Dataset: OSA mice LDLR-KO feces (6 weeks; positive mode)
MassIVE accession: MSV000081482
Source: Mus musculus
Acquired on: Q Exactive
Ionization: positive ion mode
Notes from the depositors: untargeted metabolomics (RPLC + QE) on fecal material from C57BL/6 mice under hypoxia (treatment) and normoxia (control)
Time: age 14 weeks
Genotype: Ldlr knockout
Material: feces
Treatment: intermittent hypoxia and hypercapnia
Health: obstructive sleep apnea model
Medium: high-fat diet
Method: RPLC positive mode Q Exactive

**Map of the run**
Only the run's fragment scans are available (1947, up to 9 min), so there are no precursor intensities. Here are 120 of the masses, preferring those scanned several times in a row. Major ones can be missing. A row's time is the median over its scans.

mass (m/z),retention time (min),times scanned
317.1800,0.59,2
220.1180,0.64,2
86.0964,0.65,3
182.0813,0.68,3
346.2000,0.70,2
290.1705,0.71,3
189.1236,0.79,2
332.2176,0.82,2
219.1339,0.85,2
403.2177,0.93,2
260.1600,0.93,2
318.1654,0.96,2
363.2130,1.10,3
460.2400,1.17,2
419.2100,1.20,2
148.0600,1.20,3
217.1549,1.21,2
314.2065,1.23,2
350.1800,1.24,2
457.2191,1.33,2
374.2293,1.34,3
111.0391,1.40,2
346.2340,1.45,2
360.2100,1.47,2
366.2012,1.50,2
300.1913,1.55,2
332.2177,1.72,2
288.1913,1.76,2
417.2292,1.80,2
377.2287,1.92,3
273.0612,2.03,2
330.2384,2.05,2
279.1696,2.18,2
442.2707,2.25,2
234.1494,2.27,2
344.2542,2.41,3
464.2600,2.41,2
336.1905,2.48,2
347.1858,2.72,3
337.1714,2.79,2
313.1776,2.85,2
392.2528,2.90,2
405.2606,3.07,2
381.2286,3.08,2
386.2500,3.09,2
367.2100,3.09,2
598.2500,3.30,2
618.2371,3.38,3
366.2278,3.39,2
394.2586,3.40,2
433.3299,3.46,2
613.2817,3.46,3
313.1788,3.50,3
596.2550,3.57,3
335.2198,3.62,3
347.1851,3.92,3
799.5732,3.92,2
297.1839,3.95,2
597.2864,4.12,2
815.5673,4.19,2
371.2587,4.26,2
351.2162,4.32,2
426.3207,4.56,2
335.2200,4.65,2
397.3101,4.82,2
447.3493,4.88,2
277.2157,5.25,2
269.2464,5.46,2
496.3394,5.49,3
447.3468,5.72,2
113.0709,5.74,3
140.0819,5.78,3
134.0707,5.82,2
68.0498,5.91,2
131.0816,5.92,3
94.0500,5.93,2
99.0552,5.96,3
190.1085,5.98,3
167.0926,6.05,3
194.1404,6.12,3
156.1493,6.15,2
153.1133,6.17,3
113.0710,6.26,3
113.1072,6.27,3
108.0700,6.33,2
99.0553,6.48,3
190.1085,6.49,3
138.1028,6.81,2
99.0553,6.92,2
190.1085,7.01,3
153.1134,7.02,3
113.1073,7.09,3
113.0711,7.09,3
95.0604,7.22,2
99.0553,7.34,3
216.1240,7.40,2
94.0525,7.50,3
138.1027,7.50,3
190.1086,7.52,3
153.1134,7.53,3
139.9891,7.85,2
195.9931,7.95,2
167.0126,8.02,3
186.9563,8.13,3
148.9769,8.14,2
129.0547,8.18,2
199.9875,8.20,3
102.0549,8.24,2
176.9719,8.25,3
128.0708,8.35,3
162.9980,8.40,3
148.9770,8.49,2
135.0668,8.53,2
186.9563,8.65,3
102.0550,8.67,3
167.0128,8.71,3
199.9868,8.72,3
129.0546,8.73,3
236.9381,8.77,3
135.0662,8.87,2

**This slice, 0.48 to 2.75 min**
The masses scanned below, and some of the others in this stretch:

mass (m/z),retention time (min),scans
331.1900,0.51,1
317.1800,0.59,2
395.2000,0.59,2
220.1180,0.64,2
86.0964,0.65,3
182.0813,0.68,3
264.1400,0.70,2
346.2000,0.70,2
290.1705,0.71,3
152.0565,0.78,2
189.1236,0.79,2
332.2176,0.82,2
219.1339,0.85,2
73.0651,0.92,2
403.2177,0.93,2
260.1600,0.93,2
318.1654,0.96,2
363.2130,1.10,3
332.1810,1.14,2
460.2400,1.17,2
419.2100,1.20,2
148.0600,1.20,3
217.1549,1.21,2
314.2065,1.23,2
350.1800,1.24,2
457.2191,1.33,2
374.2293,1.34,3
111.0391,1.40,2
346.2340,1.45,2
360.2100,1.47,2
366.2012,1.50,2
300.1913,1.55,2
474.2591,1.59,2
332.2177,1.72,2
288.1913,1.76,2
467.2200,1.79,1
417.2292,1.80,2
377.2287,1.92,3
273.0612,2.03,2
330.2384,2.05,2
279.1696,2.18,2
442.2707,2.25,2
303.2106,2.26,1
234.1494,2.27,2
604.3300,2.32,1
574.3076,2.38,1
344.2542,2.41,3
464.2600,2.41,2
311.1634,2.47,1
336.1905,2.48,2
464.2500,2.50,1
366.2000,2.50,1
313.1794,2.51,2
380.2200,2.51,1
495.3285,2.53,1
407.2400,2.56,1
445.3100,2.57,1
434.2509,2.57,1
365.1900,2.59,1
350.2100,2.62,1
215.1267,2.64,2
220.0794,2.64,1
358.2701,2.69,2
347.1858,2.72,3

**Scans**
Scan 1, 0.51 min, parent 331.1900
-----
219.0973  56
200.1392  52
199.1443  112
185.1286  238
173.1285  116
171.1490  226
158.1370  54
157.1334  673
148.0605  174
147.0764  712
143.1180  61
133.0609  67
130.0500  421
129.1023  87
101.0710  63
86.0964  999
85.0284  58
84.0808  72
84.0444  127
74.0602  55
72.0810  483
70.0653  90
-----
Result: Small ions: 130.0500 C5H8NO3+, 86.0964 C5H12N+, 84.0444 C4H6NO+, 72.0810 C4H10N+, 70.0653 C4H8N+. Commonly read as 86.0964 (leucine or isoleucine immonium), though other structures fit.

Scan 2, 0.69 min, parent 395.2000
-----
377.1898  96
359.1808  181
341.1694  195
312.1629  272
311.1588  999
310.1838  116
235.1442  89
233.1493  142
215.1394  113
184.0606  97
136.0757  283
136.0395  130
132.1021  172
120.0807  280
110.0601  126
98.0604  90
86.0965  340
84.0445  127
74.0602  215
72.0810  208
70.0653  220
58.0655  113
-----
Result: Precursor loses 2 H2O to 359.1808, 3 H2O to 341.1694, C6H10O5 to 233.1493. Ion C16H31N2O9+, likely [M+H]+ of C16H30N2O9; structure open.

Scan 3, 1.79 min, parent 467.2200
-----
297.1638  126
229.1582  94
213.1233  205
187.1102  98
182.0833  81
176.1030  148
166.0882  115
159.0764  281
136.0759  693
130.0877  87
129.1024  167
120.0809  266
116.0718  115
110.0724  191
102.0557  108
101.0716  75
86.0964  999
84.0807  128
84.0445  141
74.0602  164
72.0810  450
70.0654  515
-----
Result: Small ions: 120.0809 C8H10N+, 86.0964 C5H12N+, 74.0602 C3H8NO+, 72.0810 C4H10N+, 70.0654 C4H8N+. Commonly read as 120.0809 (phenylalanine immonium), 86.0964 (leucine or isoleucine immonium), 70.0654 (proline immonium), though other structures fit.

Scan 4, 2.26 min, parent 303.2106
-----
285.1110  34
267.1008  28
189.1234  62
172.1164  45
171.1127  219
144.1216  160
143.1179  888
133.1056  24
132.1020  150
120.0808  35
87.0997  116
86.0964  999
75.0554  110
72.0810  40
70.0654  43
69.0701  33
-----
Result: Tentative composition C14H28N3O4+. The selected precursor is its M+1 isotope peak.

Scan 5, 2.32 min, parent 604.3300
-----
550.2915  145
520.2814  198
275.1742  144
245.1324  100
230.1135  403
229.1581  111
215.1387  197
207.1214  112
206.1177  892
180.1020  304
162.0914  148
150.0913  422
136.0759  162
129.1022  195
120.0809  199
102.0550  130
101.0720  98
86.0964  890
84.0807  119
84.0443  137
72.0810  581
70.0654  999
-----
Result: Small ions: 120.0809 C8H10N+, 86.0964 C5H12N+, 84.0443 C4H6NO+, 72.0810 C4H10N+, 70.0654 C4H8N+. Commonly read as 120.0809 (phenylalanine immonium), 86.0964 (leucine or isoleucine immonium), 70.0654 (proline immonium), though other structures fit.

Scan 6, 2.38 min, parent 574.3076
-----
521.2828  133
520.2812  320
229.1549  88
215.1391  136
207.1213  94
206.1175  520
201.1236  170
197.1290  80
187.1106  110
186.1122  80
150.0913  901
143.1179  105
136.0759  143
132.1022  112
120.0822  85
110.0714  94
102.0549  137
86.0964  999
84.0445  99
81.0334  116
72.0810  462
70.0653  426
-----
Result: Small ions: 102.0549 C4H8NO2+, 86.0964 C5H12N+, 84.0445 C4H6NO+, 72.0810 C4H10N+, 70.0653 C4H8N+. Commonly read as 86.0964 (leucine or isoleucine immonium), 70.0653 (proline immonium), though other structures fit.

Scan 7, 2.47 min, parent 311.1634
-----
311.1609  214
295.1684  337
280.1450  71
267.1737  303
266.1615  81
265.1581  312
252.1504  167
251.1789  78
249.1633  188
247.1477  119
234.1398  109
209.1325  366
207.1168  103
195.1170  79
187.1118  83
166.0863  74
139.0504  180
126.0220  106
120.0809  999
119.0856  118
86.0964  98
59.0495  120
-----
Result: Precursor loses CO2 to 267.1737, CH2O2 to 265.1581, CH2O2 + H2O to 247.1477. Small ions: 120.0809 C8H10N+, 119.0856 C9H11+, 86.0964 C5H12N+, 59.0495 C3H7O+. Commonly read as 120.0809 (phenylalanine immonium), though other structures fit.

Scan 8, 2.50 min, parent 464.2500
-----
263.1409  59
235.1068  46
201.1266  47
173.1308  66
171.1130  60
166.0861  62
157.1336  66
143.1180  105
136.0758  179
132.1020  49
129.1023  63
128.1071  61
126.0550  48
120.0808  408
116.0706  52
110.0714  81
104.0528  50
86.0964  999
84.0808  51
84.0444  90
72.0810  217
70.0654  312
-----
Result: Tentative composition C25H35N3NaO4+. Another ion of the same compound would help confirm this.

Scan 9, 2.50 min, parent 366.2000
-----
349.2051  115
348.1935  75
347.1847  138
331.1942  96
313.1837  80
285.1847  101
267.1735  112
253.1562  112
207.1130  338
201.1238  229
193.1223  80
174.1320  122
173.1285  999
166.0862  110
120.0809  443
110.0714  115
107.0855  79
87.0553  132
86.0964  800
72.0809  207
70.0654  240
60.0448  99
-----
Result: Ion C18H28N3O5+, likely [M+H]+ of C18H27N3O5; structure open. A better scan would help confirm this.
Chance of each structure for C18H27N3O5 [M+H]+:
  Ser-Ile-Phe, CCC(C)C(NC(=O)C(N)CO)C(=O)NC(Cc1ccccc1)C(=O)O 0.17
  Ser-Leu-Phe, CC(C)CC(NC(=O)C(N)CO)C(=O)NC(Cc1ccccc1)C(=O)O 0.09
  other 0.74

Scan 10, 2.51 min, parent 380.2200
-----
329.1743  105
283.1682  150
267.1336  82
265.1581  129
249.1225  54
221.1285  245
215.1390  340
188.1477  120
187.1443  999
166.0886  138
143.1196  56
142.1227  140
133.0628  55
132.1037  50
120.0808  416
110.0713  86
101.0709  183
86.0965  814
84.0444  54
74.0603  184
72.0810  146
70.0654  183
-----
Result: Fragments: 187.1443 C9H19N2O2+, 86.0965 C5H12N+. [M+H]+ of C19H29N3O5; a weak lead is Thr-Ile-Phe, CCC(C)C(NC(=O)C(N)C(C)O)C(=O)NC(Cc1ccccc1)C(=O)O or something close to it.
Chance of each structure for C19H29N3O5 [M+H]+:
  Thr-Ile-Phe, CCC(C)C(NC(=O)C(N)C(C)O)C(=O)NC(Cc1ccccc1)C(=O)O 0.44
  Thr-Leu-Phe, CC(C)CC(NC(=O)C(N)C(C)O)C(=O)NC(Cc1ccccc1)C(=O)O 0.07
  other 0.49

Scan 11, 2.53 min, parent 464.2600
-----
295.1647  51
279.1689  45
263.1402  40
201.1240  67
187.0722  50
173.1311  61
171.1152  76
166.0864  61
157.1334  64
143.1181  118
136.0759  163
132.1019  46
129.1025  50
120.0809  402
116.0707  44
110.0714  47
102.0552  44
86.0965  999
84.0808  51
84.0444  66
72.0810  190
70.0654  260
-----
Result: Small ions: 120.0809 C8H10N+, 86.0965 C5H12N+, 84.0444 C4H6NO+, 72.0810 C4H10N+, 70.0654 C4H8N+. Commonly read as 120.0809 (phenylalanine immonium), 86.0965 (leucine or isoleucine immonium), 70.0654 (proline immonium), though other structures fit.

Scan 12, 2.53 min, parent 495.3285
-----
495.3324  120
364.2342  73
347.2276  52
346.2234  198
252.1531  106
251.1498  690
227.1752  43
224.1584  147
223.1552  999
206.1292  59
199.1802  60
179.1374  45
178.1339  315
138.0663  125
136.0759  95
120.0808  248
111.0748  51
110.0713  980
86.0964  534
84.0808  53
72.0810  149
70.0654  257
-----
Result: Ion C24H43N6O5+, likely [M+H]+ of C24H42N6O5; structure open.

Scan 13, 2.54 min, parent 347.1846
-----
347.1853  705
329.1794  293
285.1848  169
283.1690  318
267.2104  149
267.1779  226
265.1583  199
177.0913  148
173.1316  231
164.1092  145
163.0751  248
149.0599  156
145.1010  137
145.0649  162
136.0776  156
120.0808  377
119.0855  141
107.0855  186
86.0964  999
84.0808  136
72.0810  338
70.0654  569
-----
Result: Precursor loses CH2O2 + H2O to 283.1690. Small ions: 120.0808 C8H10N+, 107.0855 C8H11+, 86.0964 C5H12N+, 72.0810 C4H10N+, 70.0654 C4H8N+. Commonly read as 120.0808 (phenylalanine immonium), 86.0964 (leucine or isoleucine immonium), 70.0654 (proline immonium), though other structures fit.

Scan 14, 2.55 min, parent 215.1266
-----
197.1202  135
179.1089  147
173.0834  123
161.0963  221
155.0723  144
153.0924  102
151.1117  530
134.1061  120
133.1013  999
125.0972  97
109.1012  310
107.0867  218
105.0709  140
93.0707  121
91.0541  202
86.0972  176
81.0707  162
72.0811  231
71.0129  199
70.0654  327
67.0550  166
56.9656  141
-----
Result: Precursor loses 3 H2O to 161.0963, CH2O2 + H2O to 151.1117. Small ions: 109.1012 C8H13+, 86.0972 C5H12N+, 72.0811 C4H10N+, 71.0129 C3H3O2+, 70.0654 C4H8N+. Commonly read as 86.0972 (leucine or isoleucine immonium), 70.0654 (proline immonium), though other structures fit.

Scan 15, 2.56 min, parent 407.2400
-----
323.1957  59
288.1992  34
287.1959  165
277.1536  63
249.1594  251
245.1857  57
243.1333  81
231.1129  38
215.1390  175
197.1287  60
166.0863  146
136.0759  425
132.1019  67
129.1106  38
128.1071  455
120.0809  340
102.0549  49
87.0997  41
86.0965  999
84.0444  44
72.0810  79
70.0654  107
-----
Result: Small ions: 120.0809 C8H10N+, 86.0965 C5H12N+, 72.0810 C4H10N+, 70.0654 C4H8N+. Commonly read as 120.0809 (phenylalanine immonium), 86.0965 (leucine or isoleucine immonium), though other structures fit.

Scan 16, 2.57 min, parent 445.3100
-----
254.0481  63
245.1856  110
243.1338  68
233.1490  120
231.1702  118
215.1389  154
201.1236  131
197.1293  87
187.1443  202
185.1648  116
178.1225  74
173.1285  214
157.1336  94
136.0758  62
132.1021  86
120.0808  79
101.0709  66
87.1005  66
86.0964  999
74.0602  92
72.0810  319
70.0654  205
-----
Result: Small ions: 120.0808 C8H10N+, 86.0964 C5H12N+, 74.0602 C3H8NO+, 72.0810 C4H10N+, 70.0654 C4H8N+. Commonly read as 86.0964 (leucine or isoleucine immonium), 70.0654 (proline immonium), though other structures fit.

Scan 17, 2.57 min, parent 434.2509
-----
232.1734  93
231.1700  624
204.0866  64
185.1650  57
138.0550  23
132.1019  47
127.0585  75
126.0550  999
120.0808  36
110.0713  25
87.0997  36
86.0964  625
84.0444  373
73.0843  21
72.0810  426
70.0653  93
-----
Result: Precursor loses C8H13NO5 to 231.1700. Ion C19H36N3O8+, likely [M+H]+ of C19H35N3O8; structure open.

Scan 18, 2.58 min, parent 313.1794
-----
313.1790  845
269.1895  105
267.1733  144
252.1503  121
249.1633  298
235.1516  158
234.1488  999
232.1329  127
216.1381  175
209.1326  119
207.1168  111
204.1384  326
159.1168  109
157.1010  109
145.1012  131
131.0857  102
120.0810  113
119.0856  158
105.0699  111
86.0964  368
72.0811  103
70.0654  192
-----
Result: Precursor loses CO2 to 269.1895, CH2O2 to 267.1733, CH2O2 + H2O to 249.1633. Small ions: 145.1012 C11H13+, 120.0810 C8H10N+, 119.0856 C9H11+, 86.0964 C5H12N+, 70.0654 C4H8N+. Commonly read as 86.0964 (leucine or isoleucine immonium), 70.0654 (proline immonium), though other structures fit.

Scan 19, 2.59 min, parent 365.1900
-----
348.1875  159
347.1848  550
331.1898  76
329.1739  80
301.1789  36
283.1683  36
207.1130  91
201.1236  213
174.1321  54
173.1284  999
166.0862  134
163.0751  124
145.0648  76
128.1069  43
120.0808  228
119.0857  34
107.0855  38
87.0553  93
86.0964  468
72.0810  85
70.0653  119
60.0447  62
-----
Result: Tentative composition C15H29N2O8+. This spectrum alone may not be enough to confirm it.

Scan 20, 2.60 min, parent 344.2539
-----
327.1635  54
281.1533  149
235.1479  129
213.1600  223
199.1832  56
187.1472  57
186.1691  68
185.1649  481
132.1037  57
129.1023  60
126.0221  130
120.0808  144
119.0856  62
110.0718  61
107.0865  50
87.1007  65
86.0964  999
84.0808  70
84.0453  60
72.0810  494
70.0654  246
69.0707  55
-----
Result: Fragment formulas: 185.1649 C10H21N2O+, 86.0964 C5H12N+, 72.0810 C4H10N+, 70.0654 C4H8N+. Ion C17H34N3O4+, likely [M+H]+ of C17H33N3O4; structure open. Likely class: Polypeptides.
Chance of each structure for C17H33N3O4 [M+H]+:
  Val-Ile-Ile, CCC(C)C(NC(=O)C(NC(=O)C(N)C(C)C)C(C)CC)C(=O)O 0.06
  Val-Ile-Leu, CCC(C)C(NC(=O)C(N)C(C)C)C(=O)NC(CC(C)C)C(=O)O 0.04
  Val-Leu-Ile, CCC(C)C(NC(=O)C(CC(C)C)NC(=O)C(N)C(C)C)C(=O)O 0.03
  other 0.87

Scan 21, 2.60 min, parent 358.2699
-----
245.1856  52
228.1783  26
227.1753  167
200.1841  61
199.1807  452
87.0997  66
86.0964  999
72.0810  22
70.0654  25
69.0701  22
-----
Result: Ion C18H36N3O4+, likely [M+H]+ of C18H35N3O4; structure open.
Chance of each structure for C18H35N3O4 [M+H]+:
  Leu-leu-leu, CC(C)CC(N)C(=O)NC(CC(C)C)C(=O)NC(CC(C)C)C(=O)O 0.15
  Ile-Ile-Ile, CCC(C)C(N)C(=O)NC(C(=O)NC(C(=O)O)C(C)CC)C(C)CC 0.04
  other 0.81

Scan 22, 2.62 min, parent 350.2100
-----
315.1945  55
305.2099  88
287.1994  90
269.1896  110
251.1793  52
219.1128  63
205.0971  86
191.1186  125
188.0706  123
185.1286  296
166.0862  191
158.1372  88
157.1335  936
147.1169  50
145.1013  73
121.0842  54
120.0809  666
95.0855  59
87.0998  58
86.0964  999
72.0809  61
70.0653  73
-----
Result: Peaks explained: 157.1335 C8H17N2O+, 120.0809 C8H10N+, 86.0964 C5H12N+. Ion C18H28N3O4+, likely [M+H]+ of C18H27N3O4; structure open. Likely class: Polypeptides.
Chance of each structure for C18H27N3O4 [M+H]+:
  Ala-Ile-Phe, CCC(C)C(NC(=O)C(C)N)C(=O)NC(Cc1ccccc1)C(=O)O 0.08
  Leu-Ala-Phe, CC(C)CC(N)C(=O)NC(C)C(=O)NC(Cc1ccccc1)C(=O)O 0.05
  other 0.87

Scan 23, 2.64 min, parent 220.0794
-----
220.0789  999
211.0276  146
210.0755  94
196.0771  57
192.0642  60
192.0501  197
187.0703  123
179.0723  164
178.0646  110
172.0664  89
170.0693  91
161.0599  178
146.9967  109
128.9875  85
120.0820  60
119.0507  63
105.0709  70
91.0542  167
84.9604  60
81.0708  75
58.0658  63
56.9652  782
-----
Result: Small ions: 120.0820 C8H10N+, 105.0709 C8H9+, 91.0542 C7H7+, 81.0708 C6H9+, 58.0658 C3H8N+. Commonly read as 91.0542 (benzyl or tropylium), though other structures fit.

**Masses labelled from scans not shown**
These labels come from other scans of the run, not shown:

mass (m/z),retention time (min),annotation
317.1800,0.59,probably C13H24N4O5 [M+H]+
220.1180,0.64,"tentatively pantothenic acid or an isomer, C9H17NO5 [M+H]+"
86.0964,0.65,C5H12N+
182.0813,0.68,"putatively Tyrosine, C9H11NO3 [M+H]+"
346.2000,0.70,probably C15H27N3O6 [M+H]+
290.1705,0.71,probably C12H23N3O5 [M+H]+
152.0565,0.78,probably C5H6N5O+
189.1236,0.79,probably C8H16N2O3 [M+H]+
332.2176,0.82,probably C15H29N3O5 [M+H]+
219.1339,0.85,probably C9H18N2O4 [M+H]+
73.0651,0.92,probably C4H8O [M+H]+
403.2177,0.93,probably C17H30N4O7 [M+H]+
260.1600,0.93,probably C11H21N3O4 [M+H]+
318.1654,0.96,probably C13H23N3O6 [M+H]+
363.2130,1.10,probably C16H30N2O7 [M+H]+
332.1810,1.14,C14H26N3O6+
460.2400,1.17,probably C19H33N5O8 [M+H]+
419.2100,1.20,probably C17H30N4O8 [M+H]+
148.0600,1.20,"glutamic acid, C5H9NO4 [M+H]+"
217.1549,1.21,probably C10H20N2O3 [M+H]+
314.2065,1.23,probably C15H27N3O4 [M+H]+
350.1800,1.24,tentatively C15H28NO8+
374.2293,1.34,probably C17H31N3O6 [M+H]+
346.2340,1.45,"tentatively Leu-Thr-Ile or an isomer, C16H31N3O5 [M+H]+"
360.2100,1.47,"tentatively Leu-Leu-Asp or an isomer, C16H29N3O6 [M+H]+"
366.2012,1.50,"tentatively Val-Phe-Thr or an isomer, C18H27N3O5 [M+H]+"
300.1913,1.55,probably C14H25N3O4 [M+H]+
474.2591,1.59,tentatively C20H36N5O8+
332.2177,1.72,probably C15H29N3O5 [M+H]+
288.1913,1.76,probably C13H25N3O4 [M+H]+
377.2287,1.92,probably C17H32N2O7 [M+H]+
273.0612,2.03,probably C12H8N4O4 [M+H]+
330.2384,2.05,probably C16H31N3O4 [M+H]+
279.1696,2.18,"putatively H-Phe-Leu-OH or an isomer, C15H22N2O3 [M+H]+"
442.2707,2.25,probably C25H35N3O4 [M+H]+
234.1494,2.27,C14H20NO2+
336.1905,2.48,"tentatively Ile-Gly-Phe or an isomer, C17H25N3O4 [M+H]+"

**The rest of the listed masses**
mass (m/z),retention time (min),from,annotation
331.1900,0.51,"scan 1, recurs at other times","unknown (perhaps background, or a peak's tail)"
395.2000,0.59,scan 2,probably C16H30N2O9 [M+H]+
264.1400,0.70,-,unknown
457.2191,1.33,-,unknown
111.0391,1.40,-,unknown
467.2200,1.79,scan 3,unknown
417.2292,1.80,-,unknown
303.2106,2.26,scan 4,perhaps an isotope peak of C14H28N3O4+
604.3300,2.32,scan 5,unknown
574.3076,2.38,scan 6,unknown
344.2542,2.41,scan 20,probably C17H33N3O4 [M+H]+
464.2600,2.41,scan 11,unknown
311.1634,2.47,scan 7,unknown
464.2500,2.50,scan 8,tentatively C25H35N3NaO4+
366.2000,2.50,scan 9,probably C18H27N3O5 [M+H]+
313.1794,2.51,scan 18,unknown
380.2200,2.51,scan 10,"tentatively Thr-Ile-Phe or an isomer, C19H29N3O5 [M+H]+"
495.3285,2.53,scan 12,probably C24H42N6O5 [M+H]+
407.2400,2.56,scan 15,unknown
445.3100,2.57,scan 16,unknown
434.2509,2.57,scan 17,probably C19H35N3O8 [M+H]+
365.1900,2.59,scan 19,tentatively C15H29N2O8+
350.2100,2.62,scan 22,probably C18H27N3O4 [M+H]+
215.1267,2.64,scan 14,unknown
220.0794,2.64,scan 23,unknown
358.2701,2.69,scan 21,probably C18H35N3O4 [M+H]+
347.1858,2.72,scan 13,unknown